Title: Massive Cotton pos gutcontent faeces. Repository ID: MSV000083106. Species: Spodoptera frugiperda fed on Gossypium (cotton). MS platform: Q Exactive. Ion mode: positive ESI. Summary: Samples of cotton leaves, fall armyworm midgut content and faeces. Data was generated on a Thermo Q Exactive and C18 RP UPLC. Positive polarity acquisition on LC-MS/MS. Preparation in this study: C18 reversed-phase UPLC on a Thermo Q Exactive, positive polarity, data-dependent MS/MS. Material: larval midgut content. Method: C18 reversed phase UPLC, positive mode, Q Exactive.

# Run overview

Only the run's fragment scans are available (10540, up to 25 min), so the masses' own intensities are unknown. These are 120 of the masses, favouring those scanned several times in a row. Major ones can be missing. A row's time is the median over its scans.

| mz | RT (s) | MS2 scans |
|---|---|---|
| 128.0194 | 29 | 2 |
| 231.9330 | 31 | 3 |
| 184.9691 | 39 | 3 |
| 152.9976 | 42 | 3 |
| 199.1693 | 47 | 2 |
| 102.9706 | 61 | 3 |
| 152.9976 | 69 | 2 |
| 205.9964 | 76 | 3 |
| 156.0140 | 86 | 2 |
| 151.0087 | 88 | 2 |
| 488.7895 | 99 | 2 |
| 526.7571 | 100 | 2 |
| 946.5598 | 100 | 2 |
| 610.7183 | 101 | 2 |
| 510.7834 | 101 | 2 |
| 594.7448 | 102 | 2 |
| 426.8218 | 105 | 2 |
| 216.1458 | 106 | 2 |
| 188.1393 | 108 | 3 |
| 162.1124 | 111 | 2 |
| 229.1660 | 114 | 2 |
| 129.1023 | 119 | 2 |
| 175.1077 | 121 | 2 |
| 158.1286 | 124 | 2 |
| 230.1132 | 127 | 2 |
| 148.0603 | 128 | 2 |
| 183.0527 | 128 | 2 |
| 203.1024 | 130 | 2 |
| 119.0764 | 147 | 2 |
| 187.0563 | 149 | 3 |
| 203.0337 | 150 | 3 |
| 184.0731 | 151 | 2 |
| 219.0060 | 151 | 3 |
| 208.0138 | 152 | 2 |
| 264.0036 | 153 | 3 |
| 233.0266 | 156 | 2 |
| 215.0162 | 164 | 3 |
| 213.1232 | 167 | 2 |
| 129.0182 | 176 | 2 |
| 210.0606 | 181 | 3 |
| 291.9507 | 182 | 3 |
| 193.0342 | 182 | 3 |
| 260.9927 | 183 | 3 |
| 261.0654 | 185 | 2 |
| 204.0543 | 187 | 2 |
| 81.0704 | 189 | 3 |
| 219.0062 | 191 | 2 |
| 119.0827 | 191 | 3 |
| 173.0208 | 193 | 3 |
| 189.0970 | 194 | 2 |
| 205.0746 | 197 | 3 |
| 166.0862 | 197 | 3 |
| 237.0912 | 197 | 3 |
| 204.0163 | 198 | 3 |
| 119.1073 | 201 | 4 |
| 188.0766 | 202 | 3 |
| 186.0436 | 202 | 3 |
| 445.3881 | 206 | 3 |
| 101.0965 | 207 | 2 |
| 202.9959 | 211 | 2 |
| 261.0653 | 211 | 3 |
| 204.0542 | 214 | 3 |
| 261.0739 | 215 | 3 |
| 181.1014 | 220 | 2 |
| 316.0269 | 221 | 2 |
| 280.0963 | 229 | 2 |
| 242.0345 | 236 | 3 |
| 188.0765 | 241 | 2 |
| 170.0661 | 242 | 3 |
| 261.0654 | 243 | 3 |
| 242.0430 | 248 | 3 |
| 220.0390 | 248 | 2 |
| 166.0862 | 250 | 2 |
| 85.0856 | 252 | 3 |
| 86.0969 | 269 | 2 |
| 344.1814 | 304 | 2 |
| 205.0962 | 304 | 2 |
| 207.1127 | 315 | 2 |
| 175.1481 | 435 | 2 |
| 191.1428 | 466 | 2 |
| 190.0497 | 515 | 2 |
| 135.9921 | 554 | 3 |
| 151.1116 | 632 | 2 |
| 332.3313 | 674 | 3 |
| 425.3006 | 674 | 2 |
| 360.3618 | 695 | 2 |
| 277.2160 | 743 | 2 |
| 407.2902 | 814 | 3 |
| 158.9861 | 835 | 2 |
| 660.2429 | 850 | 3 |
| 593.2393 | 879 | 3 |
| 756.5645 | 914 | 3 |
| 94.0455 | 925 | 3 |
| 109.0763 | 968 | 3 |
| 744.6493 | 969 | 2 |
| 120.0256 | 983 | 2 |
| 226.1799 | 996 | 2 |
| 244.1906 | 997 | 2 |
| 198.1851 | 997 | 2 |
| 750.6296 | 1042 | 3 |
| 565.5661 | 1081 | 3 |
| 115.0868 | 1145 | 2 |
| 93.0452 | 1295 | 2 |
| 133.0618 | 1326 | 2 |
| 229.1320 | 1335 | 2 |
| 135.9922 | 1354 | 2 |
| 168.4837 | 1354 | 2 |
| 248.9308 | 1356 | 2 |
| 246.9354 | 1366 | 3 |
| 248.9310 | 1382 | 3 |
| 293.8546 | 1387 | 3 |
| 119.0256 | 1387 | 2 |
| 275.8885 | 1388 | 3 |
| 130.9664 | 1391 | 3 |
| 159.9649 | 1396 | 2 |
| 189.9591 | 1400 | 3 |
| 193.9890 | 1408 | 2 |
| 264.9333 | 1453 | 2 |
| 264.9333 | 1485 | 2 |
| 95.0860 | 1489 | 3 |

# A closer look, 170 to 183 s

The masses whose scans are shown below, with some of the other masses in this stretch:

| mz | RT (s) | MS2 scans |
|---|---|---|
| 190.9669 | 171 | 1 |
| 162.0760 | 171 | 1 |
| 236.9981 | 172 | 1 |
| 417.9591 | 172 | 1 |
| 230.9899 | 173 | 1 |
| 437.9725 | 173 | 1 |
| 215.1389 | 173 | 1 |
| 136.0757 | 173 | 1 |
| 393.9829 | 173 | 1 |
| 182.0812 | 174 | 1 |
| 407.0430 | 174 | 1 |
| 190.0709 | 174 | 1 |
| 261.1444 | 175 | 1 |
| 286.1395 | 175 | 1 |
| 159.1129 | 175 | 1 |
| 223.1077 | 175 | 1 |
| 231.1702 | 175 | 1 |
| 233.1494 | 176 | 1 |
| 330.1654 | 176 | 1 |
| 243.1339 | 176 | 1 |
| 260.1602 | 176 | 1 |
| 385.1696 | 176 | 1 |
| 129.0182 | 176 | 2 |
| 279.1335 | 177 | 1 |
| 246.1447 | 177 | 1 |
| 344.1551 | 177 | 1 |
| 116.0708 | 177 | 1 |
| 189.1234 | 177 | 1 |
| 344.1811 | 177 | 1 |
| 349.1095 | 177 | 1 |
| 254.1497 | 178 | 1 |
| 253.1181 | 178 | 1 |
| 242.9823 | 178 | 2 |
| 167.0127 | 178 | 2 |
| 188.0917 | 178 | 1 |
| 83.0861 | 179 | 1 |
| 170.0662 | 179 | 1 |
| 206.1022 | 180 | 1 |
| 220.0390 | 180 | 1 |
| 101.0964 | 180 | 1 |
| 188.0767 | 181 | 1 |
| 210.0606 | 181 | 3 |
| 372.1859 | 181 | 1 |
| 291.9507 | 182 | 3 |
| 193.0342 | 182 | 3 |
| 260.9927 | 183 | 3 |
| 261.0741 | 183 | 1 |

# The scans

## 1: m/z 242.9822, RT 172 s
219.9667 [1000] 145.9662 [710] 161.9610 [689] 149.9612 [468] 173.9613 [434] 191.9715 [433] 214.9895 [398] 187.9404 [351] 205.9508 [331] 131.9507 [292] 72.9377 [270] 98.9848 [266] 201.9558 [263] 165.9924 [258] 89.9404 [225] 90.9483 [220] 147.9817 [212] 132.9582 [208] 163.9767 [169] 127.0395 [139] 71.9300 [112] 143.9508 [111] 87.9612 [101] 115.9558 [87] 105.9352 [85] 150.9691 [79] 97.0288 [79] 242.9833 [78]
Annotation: Reads as inorganic or metal-containing ion.

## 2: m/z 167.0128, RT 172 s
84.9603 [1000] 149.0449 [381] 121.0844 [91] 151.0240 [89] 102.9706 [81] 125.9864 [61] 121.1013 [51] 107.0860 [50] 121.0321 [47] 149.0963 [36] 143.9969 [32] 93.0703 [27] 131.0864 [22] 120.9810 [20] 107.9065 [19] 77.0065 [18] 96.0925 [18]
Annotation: Likely calcium adduct ion: CaC5H7N2O2+.

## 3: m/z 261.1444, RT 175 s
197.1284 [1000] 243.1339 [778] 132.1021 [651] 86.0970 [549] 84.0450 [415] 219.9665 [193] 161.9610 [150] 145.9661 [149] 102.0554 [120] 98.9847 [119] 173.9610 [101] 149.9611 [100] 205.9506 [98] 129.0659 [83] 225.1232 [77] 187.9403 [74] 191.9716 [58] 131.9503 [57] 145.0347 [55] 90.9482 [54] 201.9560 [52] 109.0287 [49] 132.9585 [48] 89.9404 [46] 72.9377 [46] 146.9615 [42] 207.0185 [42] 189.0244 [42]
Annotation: C11H21N2O5+; most likely C11H20N2O5 as [M+H]+. No structure assigned.
Candidates for C11H20N2O5 [M+H]+, with the chance of each: Glu-Leu, CC(C)CC(NC(=O)C(N)CCC(=O)O)C(=O)O: 0.32 | glutamylisoleucine, CCC(C)C(NC(=O)C(N)CCC(=O)O)C(=O)O: 0.06 | something else: 0.62
Fragment ions: 84.0450 C4H6NO+ (C7H15NO4 lost) | 86.0970 C5H12N+ (C6H9NO5 lost) | 102.0554 C4H8NO2+ (C7H13NO3 lost) | 109.0287 C6H5O2+ | 129.0659 C5H9N2O2+ (C6H12O3 lost) | 132.1021 C6H14NO2+ (C5H7NO3 lost) | 197.1284 C10H17N2O2+ (CH2O2 + H2O lost) | 225.1232 C11H17N2O3+ (2 H2O lost) | 243.1339 C11H19N2O4+ (H2O lost)

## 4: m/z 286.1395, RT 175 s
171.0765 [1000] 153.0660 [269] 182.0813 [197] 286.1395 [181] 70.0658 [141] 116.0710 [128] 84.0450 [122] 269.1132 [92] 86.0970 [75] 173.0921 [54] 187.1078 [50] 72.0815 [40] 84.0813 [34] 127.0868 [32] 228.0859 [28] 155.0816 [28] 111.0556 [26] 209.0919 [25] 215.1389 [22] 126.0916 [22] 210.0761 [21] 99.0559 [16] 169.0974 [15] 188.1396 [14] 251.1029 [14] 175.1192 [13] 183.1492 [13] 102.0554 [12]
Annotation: C12H20N3O5+; most likely C12H19N3O5 as [M+H]+. No structure assigned.
Fragment ions: 70.0658 C4H8N+ | 84.0450 C4H6NO+ | 86.0970 C5H12N+ | 116.0710 C5H10NO2+ (C7H10N2O3 lost) | 153.0660 C7H9N2O2+ (C5H11NO3 lost) | 171.0765 C7H11N2O3+ (C5H9NO2 lost) | 173.0921 C7H13N2O3+ (C5H7NO2 lost) | 182.0813 C9H12NO3+ (C3H8N2O2 lost) | 187.1078 C8H15N2O3+ (C4H5NO2 lost) | 269.1132 C12H17N2O5+ (NH3 lost) | 286.1395 precursor

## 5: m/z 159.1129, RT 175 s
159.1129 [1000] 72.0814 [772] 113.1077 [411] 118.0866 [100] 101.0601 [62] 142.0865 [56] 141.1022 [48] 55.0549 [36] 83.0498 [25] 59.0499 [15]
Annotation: C7H15N2O2+; most likely C7H14N2O2 as [M+H]+. No structure assigned.
Candidates for C7H14N2O2 [M+H]+, with the chance of each: CC(=N)NC(C(=O)O)C(C)C (in silico): 0.16 | something else: 0.84
Fragment ions: 55.0549 C4H7+ (C3H8N2O2 lost) | 72.0814 C4H10N+ (C3H5NO2 lost) | 101.0601 C5H9O2+ (C2H6N2 lost) | 113.1077 C6H13N2+ (CH2O2 lost) | 118.0866 C5H12NO2+ (C2H3N lost) | 141.1022 C7H13N2O+ (H2O lost) | 142.0865 C7H12NO2+ (NH3 lost) | 159.1129 precursor

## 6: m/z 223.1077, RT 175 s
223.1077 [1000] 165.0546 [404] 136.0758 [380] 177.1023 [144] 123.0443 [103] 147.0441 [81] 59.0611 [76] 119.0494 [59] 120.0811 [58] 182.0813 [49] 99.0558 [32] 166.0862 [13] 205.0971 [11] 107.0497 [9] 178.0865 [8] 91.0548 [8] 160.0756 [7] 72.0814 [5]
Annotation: C11H15N2O3+; most likely C11H14N2O3 as [M+H]+. No structure assigned. Class: Carboxylic acids and derivatives.
Candidates for C11H14N2O3 [M+H]+, with the chance of each: CC(=N)NC(Cc1ccc(O)cc1)C(=O)O (in silico): 0.11 | something else: 0.89
Fragment ions: 59.0611 C2H7N2+ (C9H8O3 lost) | 99.0558 C4H7N2O+ (C7H8O2 lost) | 119.0494 C8H7O+ (C3H8N2O2 lost) | 120.0811 C8H10N+ (C3H5NO3 lost) | 123.0443 C7H7O2+ (C4H8N2O lost) | 136.0758 C8H10NO+ (C3H5NO2 lost) | 147.0441 C9H7O2+ (C2H8N2O lost) | 165.0546 C9H9O3+ (C2H6N2 lost) | 177.1023 C10H13N2O+ (CH2O2 lost) | 182.0813 C9H12NO3+ (C2H3N lost) | 223.1077 precursor

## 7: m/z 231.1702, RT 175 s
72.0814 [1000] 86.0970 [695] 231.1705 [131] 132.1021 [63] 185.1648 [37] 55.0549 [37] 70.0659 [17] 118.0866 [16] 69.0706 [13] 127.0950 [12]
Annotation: C11H22N2O3, seen as [M+H]+. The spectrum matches ValylIsoleucine, CCC(C)C(NC(=O)C(N)C(C)C)C(=O)O (MSI level 2). Isomers are not excluded.
Fragment ions: 55.0549 C4H7+ (C7H16N2O3 lost) | 70.0659 C4H8N+ (C7H15NO3 lost) | 72.0814 C4H10N+ (C7H13NO3 lost) | 86.0970 C5H12N+ (C6H11NO3 lost) | 132.1021 C6H14NO2+ (C5H9NO lost) | 185.1648 C10H21N2O+ (CH2O2 lost) | 231.1705 precursor

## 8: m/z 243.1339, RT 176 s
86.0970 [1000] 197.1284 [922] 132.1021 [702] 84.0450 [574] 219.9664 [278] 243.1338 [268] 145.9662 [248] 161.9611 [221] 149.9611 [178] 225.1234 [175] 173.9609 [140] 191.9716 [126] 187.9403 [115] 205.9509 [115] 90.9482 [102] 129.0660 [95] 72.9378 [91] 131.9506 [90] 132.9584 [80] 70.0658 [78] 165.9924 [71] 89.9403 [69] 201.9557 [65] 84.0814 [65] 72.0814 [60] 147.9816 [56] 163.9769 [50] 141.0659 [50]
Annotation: Composition C11H19N2O4+; not identified further.
Candidates for C11H18N2O4 [M+H]+, with the chance of each: Pyroglutamylleucine, CC(C)CC(NC(=O)C1CCC(=O)N1)C(=O)O: 0.22 | CC(C)CC1NC(=O)C(CCC(=O)O)NC1=O: 0.06 | PyroglutamylIsoleucine, CCC(C)C(NC(=O)C1CCC(=O)N1)C(=O)O: 0.03 | something else: 0.69
Fragment ions: 70.0658 C4H8N+ (C7H11NO4 lost) | 72.0814 C4H10N+ (C7H9NO4 lost) | 84.0450 C4H6NO+ (C7H13NO3 lost) | 84.0814 C5H10N+ (C6H9NO4 lost) | 86.0970 C5H12N+ (C6H7NO4 lost) | 129.0660 C5H9N2O2+ (C6H10O2 lost) | 132.1021 C6H14NO2+ (C5H5NO2 lost) | 141.0659 C6H9N2O2+ (C5H10O2 lost) | 197.1284 C10H17N2O2+ (CH2O2 lost) | 225.1234 C11H17N2O3+ (H2O lost) | 243.1338 precursor

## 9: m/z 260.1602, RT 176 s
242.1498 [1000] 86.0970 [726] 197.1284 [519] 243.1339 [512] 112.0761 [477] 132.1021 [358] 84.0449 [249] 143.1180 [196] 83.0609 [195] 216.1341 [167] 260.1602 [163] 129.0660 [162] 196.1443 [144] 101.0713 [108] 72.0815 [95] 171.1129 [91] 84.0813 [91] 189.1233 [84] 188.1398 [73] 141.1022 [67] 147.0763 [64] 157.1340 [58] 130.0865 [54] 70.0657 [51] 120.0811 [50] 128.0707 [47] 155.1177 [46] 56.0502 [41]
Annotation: C11H22N3O4+; most likely C11H21N3O4 as [M+H]+. No structure assigned. Class: Carboxylic acids and derivatives.
Candidates for C11H21N3O4 [M+H]+, with the chance of each: Gln-Ile, CCC(C)C(NC(=O)C(N)CCC(N)=O)C(=O)O: 0.10 | Gln-Leu, CC(C)CC(NC(=O)C(N)CCC(N)=O)C(=O)O: 0.06 | something else: 0.84
Fragment ions: 56.0502 C3H6N+ | 70.0657 C4H8N+ (C7H14N2O4 lost) | 72.0815 C4H10N+ (C7H12N2O4 lost) | 83.0609 C4H7N2+ (C7H15NO4 lost) | 84.0449 C4H6NO+ (C7H16N2O3 lost) | 84.0813 C5H10N+ (C6H12N2O4 lost) | 86.0970 C5H12N+ (C6H10N2O4 lost) | 101.0713 C4H9N2O+ (C7H13NO3 lost) | 112.0761 C6H10NO+ (C5H12N2O3 lost) | 120.0811 C8H10N+ | 128.0707 C6H10NO2+ (C5H12N2O2 lost) | 129.0660 C5H9N2O2+ (C6H13NO2 lost) | 130.0865 C6H12NO2+ (C5H10N2O2 lost) | 132.1021 C6H14NO2+ (C5H8N2O2 lost) | 141.1022 C7H13N2O+ (C4H9NO3 lost) | 143.1180 C7H15N2O+ (C4H7NO3 lost) | 147.0763 C5H11N2O3+ (C6H11NO lost) | 155.1177 C8H15N2O+ (C3H7NO3 lost) | 157.1340 C8H17N2O+ (C3H5NO3 lost) | 171.1129 C8H15N2O2+ (C3H7NO2 lost) | 188.1398 C8H18N3O2+ (C3H4O2 lost) | 189.1233 C8H17N2O3+ (C3H5NO lost) | 196.1443 C10H18N3O+ (CH2O2 + H2O lost) | 197.1284 C10H17N2O2+ (CH5NO2 lost) | 216.1341 C9H18N3O3+ (C2H4O lost) | 242.1498 C11H20N3O3+ (H2O lost) | 243.1339 C11H19N2O4+ (NH3 lost) | 260.1602 precursor

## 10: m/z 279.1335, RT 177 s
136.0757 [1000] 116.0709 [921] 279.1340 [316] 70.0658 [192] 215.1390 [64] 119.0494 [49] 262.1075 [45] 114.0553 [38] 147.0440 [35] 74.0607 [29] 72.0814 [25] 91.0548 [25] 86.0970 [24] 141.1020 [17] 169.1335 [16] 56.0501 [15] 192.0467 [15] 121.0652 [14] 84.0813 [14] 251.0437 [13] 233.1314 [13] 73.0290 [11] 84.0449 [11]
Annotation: C14H19N2O4+; most likely C14H18N2O4 as [M+H]+. No structure assigned. Class: Carboxylic acids and derivatives.
Fragment ions: 70.0658 C4H8N+ | 116.0709 C5H10NO2+ (C9H9NO2 lost) | 119.0494 C8H7O+ (C6H12N2O3 lost) | 136.0757 C8H10NO+ (C6H9NO3 lost) | 262.1075 C14H16NO4+ (NH3 lost) | 279.1340 precursor

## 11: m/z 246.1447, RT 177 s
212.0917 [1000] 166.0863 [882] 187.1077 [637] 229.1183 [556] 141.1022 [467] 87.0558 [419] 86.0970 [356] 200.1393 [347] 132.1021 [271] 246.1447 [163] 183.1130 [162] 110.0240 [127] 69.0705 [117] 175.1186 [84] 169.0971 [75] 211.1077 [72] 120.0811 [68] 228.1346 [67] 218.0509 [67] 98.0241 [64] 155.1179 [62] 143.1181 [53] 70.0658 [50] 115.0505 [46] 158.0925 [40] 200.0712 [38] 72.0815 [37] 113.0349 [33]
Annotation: C10H20N3O4+; most likely C10H19N3O4 as [M+H]+. No structure assigned. Class: Carboxylic acids and derivatives.
Candidates for C10H19N3O4 [M+H]+, with the chance of each: Asparaginyl-Isoleucine, CCC(C)C(NC(=O)C(N)CC(N)=O)C(=O)O: 0.18 | Asn-Leu, CC(C)CC(NC(=O)C(N)CC(N)=O)C(=O)O: 0.04 | something else: 0.78
Fragment ions: 69.0705 C5H9+ (C5H11N3O4 lost) | 70.0658 C4H8N+ (C6H12N2O4 lost) | 86.0970 C5H12N+ (C5H8N2O4 lost) | 87.0558 C3H7N2O+ (C7H13NO3 lost) | 98.0241 C4H4NO2+ (C6H16N2O2 lost) | 110.0240 C5H4NO2+ | 115.0505 C4H7N2O2+ (C6H13NO2 lost) | 120.0811 C8H10N+ | 132.1021 C6H14NO2+ (C4H6N2O2 lost) | 141.1022 C7H13N2O+ (C3H7NO3 lost) | 143.1181 C7H15N2O+ (C3H5NO3 lost) | 155.1179 C8H15N2O+ (C2H5NO3 lost) | 166.0863 C9H12NO2+ | 169.0971 C8H13N2O2+ (C2H7NO2 lost) | 183.1130 C9H15N2O2+ (CH5NO2 lost) | 187.1077 C8H15N2O3+ (C2H5NO lost) | 200.1393 C9H18N3O2+ (CH2O2 lost) | 211.1077 C10H15N2O3+ (H2O + NH3 lost) | 228.1346 C10H18N3O3+ (H2O lost) | 229.1183 C10H17N2O4+ (NH3 lost) | 246.1447 precursor

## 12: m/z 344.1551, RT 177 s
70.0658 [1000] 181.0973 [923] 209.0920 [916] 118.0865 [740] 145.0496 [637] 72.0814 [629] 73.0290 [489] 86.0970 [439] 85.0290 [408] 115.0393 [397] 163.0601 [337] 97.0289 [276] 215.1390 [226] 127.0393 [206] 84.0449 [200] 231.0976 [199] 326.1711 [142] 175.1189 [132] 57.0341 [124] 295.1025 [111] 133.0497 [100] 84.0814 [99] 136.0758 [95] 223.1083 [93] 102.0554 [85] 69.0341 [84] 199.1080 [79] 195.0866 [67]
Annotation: Low-mass fragments fit 136.0758 C8H10NO+, 127.0393 C6H7O3+, 118.0865 C5H12NO2+, 115.0393 C5H7O3+, 102.0554 C4H8NO2+, 97.0289 C5H5O2+, 86.0970 C5H12N+, 85.0290 C4H5O2+, 84.0814 C5H10N+, 84.0449 C4H6NO+, 73.0290 C3H5O2+, 72.0814 C4H10N+, 70.0658 C4H8N+, 69.0341 C4H5O+, 57.0341 C3H5O+. Possible markers: 86.0970 (leucine or isoleucine immonium), 84.0449 (glutamate or glutamine fragment), 70.0658 (proline immonium).

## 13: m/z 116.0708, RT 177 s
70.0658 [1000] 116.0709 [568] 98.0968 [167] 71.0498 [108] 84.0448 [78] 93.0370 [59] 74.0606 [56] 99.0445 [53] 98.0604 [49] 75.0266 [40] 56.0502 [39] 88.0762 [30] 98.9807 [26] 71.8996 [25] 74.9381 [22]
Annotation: Composition C5H10NO2+; not identified further. Possibly formed in the source.
Fragment ions: 70.0658 C4H8N+ (CH2O2 lost) | 71.0498 C4H7O+ (CH3NO lost) | 74.0606 C3H8NO+ (C2H2O lost) | 84.0448 C4H6NO+ (CH4O lost) | 98.0604 C5H8NO+ (H2O lost) | 99.0445 C5H7O2+ (NH3 lost) | 116.0709 precursor

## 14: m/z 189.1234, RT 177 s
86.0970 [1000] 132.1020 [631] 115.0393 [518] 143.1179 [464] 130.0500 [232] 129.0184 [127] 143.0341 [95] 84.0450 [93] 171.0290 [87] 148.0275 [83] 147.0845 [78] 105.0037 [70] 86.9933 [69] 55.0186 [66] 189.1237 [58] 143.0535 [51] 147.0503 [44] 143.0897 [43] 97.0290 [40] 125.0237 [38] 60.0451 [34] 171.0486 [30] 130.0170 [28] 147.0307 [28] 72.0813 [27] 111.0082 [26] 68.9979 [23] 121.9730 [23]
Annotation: Tentatively Gly-Leu, CC(C)CC(NC(=O)CN)C(=O)O or a related isomer (C8H16N2O3, [M+H]+). Class: Carboxylic acids and derivatives.
Fragment ions: 55.0186 C3H3O+ (C5H14N2O2 lost) | 84.0450 C4H6NO+ (C4H11NO2 lost) | 86.0970 C5H12N+ (C3H5NO3 lost) | 115.0393 C5H7O3+ (C3H10N2 lost) | 130.0500 C5H8NO3+ (C3H9N lost) | 132.1020 C6H14NO2+ (C2H3NO lost) | 143.1179 C7H15N2O+ (CH2O2 lost) | 189.1237 precursor

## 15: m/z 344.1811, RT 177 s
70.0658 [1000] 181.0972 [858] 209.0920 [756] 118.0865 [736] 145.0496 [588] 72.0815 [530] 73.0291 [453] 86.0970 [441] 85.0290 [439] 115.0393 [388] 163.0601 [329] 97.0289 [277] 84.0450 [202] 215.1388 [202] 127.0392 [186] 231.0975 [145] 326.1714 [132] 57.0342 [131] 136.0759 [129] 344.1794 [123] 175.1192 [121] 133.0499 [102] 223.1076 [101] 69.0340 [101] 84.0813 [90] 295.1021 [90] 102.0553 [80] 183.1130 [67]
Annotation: Tentatively Glu-Pro-Val, CC(C)C(NC(=O)C1CCCN1C(=O)C(N)CCC(=O)O)C(=O)O or a related isomer (C15H25N3O6, [M+H]+).
Fragment ions: 57.0342 C3H5O+ | 69.0340 C4H5O+ | 70.0658 C4H8N+ | 72.0815 C4H10N+ | 73.0291 C3H5O2+ | 84.0450 C4H6NO+ | 84.0813 C5H10N+ | 85.0290 C4H5O2+ | 86.0970 C5H12N+ | 97.0289 C5H5O2+ | 102.0553 C4H8NO2+ | 115.0393 C5H7O3+ | 118.0865 C5H12NO2+ | 127.0392 C6H7O3+ | 133.0499 C5H9O4+ | 136.0759 C8H10NO+ | 145.0496 C6H9O4+ (C9H17N3O2 lost) | 163.0601 C6H11O5+ (C9H15N3O lost) | 181.0972 C9H13N2O2+ (C6H13NO4 lost) | 183.1130 C9H15N2O2+ (C6H11NO4 lost) | 209.0920 C10H13N2O3+ (C5H13NO3 lost) | 215.1388 C10H19N2O3+ (C5H7NO3 lost) | 223.1076 C11H15N2O3+ (C4H11NO3 lost) | 231.0975 C9H15N2O5+ (C6H11NO lost) | 326.1714 C15H24N3O5+ (H2O lost) | 344.1794 precursor

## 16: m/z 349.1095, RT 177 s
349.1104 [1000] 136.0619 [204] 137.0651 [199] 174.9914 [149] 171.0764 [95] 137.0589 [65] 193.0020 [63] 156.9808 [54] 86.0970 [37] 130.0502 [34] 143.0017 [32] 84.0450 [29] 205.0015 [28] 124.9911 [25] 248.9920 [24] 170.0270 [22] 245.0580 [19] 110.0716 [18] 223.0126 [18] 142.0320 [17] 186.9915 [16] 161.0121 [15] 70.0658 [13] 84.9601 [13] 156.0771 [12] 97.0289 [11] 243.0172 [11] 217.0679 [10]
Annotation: Low-mass fragments fit 156.0771 C6H10N3O2+, 136.0619 C5H6N5+, 130.0502 C5H8NO3+, 110.0716 C5H8N3+, 97.0289 C5H5O2+, 86.0970 C5H12N+, 84.0450 C4H6NO+, 70.0658 C4H8N+. Possible markers: 136.0619 (protonated adenine), 86.0970 (leucine or isoleucine immonium).

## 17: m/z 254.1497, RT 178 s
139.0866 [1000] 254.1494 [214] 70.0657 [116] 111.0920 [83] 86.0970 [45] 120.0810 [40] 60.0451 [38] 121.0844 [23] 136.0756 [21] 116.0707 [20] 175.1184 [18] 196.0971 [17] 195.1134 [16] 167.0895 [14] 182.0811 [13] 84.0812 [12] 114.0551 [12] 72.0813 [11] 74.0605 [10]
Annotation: Best ion formula, uncertain: C12H20N3O3+.
Fragment ions: 70.0657 C4H8N+ (C8H12N2O3 lost) | 86.0970 C5H12N+ (C7H8N2O3 lost) | 111.0920 C6H11N2+ (C6H9NO3 lost) | 120.0810 C8H10N+ (C4H10N2O3 lost) | 139.0866 C7H11N2O+ (C5H9NO2 lost) | 254.1494 precursor

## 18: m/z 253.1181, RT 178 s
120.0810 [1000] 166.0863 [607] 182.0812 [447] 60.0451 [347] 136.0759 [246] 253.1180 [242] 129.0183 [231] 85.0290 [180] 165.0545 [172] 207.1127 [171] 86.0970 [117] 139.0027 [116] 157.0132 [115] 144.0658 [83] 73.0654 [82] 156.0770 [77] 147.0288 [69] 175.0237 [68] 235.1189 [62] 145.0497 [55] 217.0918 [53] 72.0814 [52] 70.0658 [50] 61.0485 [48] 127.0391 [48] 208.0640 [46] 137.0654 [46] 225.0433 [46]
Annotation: [M+H]+ of C12H16N2O4; probably Ser-phe, NC(CO)C(=O)NC(Cc1ccccc1)C(=O)O or a near isomer.
Fragment ions: 60.0451 C2H6NO+ (C10H11NO3 lost) | 70.0658 C4H8N+ (C8H9NO4 lost) | 72.0814 C4H10N+ (C8H7NO4 lost) | 73.0654 C4H9O+ (C8H8N2O3 lost) | 85.0290 C4H5O2+ (C8H12N2O2 lost) | 86.0970 C5H12N+ (C7H5NO4 lost) | 120.0810 C8H10N+ (C4H7NO4 lost) | 127.0391 C6H7O3+ (C6H10N2O lost) | 129.0183 C5H5O4+ (C7H12N2 lost) | 136.0759 C8H10NO+ (C4H7NO3 lost) | 144.0658 C6H10NO3+ (C6H7NO lost) | 145.0497 C6H9O4+ (C6H8N2 lost) | 165.0545 C9H9O3+ (C3H8N2O lost) | 166.0863 C9H12NO2+ (C3H5NO2 lost) | 182.0812 C9H12NO3+ (C3H5NO lost) | 207.1127 C11H15N2O2+ (CH2O2 lost) | 253.1180 precursor

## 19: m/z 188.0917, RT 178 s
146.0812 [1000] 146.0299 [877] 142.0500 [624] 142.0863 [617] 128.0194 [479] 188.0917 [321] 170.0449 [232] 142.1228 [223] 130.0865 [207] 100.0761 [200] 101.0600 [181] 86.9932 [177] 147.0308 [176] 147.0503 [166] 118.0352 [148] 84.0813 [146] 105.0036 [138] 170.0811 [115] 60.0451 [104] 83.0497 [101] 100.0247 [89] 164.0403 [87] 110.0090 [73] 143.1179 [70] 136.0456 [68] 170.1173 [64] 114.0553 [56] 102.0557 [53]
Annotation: C8H14NO4+; most likely C8H13NO4 as [M+H]+. No structure assigned.
Fragment ions: 60.0451 C2H6NO+ (C6H8O3 lost) | 83.0497 C5H7O+ (C3H7NO3 lost) | 84.0813 C5H10N+ (C3H4O4 lost) | 100.0761 C5H10NO+ (C3H4O3 lost) | 101.0600 C5H9O2+ (C3H5NO2 lost) | 102.0557 C4H8NO2+ (C4H6O2 lost) | 114.0553 C5H8NO2+ (C3H6O2 lost) | 130.0865 C6H12NO2+ (C2H2O2 lost) | 142.0500 C6H8NO3+ (C2H6O lost) | 142.0863 C7H12NO2+ (CH2O2 lost) | 146.0812 C6H12NO3+ (C2H2O lost) | 170.0811 C8H12NO3+ (H2O lost) | 188.0917 precursor

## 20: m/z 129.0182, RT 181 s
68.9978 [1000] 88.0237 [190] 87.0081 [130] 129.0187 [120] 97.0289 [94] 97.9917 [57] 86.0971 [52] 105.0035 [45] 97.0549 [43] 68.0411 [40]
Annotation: Best ion formula, uncertain: C5H5O4+. Possibly formed in the source.
Fragment ions: 68.9978 C3HO2+ (C2H4O2 lost) | 87.0081 C3H3O3+ (C2H2O lost) | 129.0187 precursor

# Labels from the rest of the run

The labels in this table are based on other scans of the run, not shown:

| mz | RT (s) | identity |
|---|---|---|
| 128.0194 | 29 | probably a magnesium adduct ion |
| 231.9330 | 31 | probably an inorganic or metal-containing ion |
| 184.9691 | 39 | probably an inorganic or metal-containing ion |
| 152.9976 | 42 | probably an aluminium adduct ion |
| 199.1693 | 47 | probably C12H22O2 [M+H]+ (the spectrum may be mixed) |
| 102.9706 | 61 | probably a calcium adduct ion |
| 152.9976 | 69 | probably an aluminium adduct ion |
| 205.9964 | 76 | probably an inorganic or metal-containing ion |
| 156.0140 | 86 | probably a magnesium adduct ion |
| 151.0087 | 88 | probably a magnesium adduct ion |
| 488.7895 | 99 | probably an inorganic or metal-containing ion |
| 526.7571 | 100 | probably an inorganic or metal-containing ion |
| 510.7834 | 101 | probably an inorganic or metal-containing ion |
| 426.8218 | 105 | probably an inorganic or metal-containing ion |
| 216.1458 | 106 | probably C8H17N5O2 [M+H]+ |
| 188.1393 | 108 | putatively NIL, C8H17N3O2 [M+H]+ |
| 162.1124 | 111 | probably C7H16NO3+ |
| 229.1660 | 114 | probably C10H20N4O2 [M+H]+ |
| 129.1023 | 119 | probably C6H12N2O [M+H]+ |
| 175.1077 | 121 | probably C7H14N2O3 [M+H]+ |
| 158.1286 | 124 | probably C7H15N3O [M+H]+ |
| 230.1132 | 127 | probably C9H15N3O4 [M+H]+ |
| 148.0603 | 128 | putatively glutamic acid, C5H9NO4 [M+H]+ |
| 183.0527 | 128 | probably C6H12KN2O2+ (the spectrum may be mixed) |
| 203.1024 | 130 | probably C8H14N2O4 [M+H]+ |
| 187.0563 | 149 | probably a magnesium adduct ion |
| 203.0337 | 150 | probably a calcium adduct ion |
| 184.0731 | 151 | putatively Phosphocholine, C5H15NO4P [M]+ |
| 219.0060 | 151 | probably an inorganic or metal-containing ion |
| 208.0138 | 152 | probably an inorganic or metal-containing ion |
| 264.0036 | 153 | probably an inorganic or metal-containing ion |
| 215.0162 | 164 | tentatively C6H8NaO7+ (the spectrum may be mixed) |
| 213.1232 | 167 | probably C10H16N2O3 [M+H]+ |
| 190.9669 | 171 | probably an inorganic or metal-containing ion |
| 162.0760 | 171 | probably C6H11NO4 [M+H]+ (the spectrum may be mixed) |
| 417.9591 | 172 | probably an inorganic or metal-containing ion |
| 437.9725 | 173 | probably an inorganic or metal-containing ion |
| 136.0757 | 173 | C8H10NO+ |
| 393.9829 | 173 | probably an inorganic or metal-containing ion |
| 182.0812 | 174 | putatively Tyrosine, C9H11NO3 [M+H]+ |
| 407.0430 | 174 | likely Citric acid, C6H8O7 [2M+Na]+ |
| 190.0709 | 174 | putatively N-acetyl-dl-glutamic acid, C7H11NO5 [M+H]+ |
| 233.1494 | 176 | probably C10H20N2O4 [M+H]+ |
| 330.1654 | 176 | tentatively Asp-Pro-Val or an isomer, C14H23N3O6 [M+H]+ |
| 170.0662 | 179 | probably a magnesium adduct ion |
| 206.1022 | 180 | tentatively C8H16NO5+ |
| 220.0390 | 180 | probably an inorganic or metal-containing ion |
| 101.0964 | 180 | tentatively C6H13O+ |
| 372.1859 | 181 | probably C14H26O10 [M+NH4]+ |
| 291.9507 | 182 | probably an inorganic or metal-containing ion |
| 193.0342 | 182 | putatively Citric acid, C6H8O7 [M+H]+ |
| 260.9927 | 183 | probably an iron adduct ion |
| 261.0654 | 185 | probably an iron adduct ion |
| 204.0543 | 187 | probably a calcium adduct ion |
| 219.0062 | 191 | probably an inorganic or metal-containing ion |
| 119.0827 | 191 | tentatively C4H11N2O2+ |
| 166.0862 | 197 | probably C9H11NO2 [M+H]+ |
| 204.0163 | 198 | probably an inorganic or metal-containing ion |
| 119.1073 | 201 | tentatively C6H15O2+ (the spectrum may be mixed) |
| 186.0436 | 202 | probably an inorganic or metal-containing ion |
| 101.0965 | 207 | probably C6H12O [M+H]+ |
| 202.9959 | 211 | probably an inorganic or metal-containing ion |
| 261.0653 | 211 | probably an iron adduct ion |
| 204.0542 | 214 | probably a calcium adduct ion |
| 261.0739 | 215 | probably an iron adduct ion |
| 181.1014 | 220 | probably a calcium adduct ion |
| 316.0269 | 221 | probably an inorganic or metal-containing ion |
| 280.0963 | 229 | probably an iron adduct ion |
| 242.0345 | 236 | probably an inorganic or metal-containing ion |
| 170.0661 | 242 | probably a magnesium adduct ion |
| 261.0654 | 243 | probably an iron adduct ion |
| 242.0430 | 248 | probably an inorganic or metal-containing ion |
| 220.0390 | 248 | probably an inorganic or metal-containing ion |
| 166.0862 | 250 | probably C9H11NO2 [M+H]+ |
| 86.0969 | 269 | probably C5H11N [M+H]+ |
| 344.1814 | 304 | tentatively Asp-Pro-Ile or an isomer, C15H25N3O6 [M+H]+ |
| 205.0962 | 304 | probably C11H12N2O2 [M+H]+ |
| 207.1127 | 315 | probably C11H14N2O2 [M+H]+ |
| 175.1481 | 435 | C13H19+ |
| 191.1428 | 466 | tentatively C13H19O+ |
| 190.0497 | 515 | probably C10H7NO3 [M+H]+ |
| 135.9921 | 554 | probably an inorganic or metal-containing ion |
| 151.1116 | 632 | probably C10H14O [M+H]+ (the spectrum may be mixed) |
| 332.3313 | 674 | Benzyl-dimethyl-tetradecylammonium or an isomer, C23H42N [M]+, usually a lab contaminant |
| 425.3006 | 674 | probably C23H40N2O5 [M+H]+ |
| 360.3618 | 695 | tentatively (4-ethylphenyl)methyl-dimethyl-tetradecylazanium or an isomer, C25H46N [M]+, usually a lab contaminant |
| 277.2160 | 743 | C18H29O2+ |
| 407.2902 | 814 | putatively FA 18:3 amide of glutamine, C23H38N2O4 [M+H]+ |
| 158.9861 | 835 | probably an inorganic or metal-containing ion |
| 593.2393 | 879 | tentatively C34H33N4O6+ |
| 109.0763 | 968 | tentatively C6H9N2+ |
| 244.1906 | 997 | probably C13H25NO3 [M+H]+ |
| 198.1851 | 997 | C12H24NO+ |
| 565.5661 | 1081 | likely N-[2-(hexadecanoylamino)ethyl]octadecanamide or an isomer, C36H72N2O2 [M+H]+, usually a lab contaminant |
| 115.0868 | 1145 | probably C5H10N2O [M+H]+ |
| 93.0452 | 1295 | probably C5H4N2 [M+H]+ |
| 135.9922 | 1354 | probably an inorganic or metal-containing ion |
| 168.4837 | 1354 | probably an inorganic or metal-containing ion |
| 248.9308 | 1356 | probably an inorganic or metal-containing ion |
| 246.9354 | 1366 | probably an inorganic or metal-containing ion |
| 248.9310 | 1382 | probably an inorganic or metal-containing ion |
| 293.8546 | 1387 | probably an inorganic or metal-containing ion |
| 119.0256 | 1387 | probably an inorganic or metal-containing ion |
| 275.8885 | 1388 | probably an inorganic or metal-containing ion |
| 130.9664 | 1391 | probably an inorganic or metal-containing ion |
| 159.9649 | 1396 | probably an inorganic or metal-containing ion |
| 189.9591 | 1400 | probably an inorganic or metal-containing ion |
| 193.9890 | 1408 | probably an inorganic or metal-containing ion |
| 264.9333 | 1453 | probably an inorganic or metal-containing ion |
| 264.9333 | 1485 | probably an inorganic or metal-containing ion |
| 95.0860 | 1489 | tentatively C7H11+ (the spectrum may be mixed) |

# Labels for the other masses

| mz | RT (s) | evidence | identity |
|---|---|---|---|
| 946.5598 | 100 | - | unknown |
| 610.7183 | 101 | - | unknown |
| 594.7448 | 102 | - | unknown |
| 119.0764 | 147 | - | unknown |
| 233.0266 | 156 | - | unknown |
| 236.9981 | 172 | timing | probably [M+2Na-H]+ of the molecule that gives 407.0430 (likely Citric acid) |
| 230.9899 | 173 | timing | probably [M+K]+ of the molecule that gives 407.0430 (likely Citric acid) |
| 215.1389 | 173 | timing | probably [M+H-H2O]+ of the molecule that gives 233.1494 (C10H20N2O4) |
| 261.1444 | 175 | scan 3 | probably C11H20N2O5 [M+H]+ |
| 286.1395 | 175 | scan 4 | probably C12H19N3O5 [M+H]+ |
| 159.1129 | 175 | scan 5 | probably C7H14N2O2 [M+H]+ |
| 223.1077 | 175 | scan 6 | probably C11H14N2O3 [M+H]+ |
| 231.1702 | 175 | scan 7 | putatively ValylIsoleucine or an isomer, C11H22N2O3 [M+H]+ |
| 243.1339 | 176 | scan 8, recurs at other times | C11H19N2O4+ (perhaps background, or a peak's tail) |
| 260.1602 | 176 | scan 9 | probably C11H21N3O4 [M+H]+ |
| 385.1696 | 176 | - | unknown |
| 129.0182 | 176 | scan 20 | tentatively C5H5O4+ |
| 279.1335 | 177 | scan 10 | probably C14H18N2O4 [M+H]+ |
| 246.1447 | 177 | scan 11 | probably C10H19N3O4 [M+H]+ |
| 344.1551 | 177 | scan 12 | unknown |
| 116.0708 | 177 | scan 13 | C5H10NO2+ |
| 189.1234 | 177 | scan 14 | tentatively Gly-Leu or an isomer, C8H16N2O3 [M+H]+ |
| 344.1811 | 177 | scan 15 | tentatively Glu-Pro-Val or an isomer, C15H25N3O6 [M+H]+ |
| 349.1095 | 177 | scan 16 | unknown |
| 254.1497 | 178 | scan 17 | tentatively C12H20N3O3+ |
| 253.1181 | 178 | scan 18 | likely Ser-phe or an isomer, C12H16N2O4 [M+H]+ |
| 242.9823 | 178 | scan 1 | probably an inorganic or metal-containing ion |
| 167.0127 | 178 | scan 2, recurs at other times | probably a calcium adduct ion (perhaps background, or a peak's tail) |
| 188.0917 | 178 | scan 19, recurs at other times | probably C8H13NO4 [M+H]+ (perhaps background, or a peak's tail) |
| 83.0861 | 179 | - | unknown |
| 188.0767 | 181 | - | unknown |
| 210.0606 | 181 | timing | probably [M+NH4]+ of the molecule that gives 193.0342 (putatively Citric acid) |
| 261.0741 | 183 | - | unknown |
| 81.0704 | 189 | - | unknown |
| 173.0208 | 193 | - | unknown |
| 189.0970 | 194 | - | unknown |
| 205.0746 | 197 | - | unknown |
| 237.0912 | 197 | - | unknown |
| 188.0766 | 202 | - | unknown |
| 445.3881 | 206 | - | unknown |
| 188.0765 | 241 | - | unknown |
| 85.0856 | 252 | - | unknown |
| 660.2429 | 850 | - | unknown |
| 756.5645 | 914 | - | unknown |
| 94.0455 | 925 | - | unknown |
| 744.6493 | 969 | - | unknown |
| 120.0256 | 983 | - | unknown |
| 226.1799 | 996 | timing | probably [M+H-H2O]+ of the molecule that gives 244.1906 (C13H25NO3) |
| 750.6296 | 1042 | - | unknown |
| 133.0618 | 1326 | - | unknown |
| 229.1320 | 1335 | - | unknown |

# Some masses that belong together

- At 174 s, 3 masses probably come from one molecule, likely Citric acid (C6H8O7): 407.0430 [2M+Na]+, 230.9899 [M+K]+ and 236.9981 [M+2Na-H]+.
- At 176 s, 2 masses probably come from one molecule, C10H20N2O4: 233.1494 [M+H]+ and 215.1389 [M+H-H2O]+.
- At 182 s, 2 masses probably come from one molecule, putatively Citric acid (C6H8O7): 193.0342 [M+H]+ and 210.0606 [M+NH4]+.
- At 997 s, 2 masses probably come from one molecule, C13H25NO3: 244.1906 [M+H]+ and 226.1799 [M+H-H2O]+.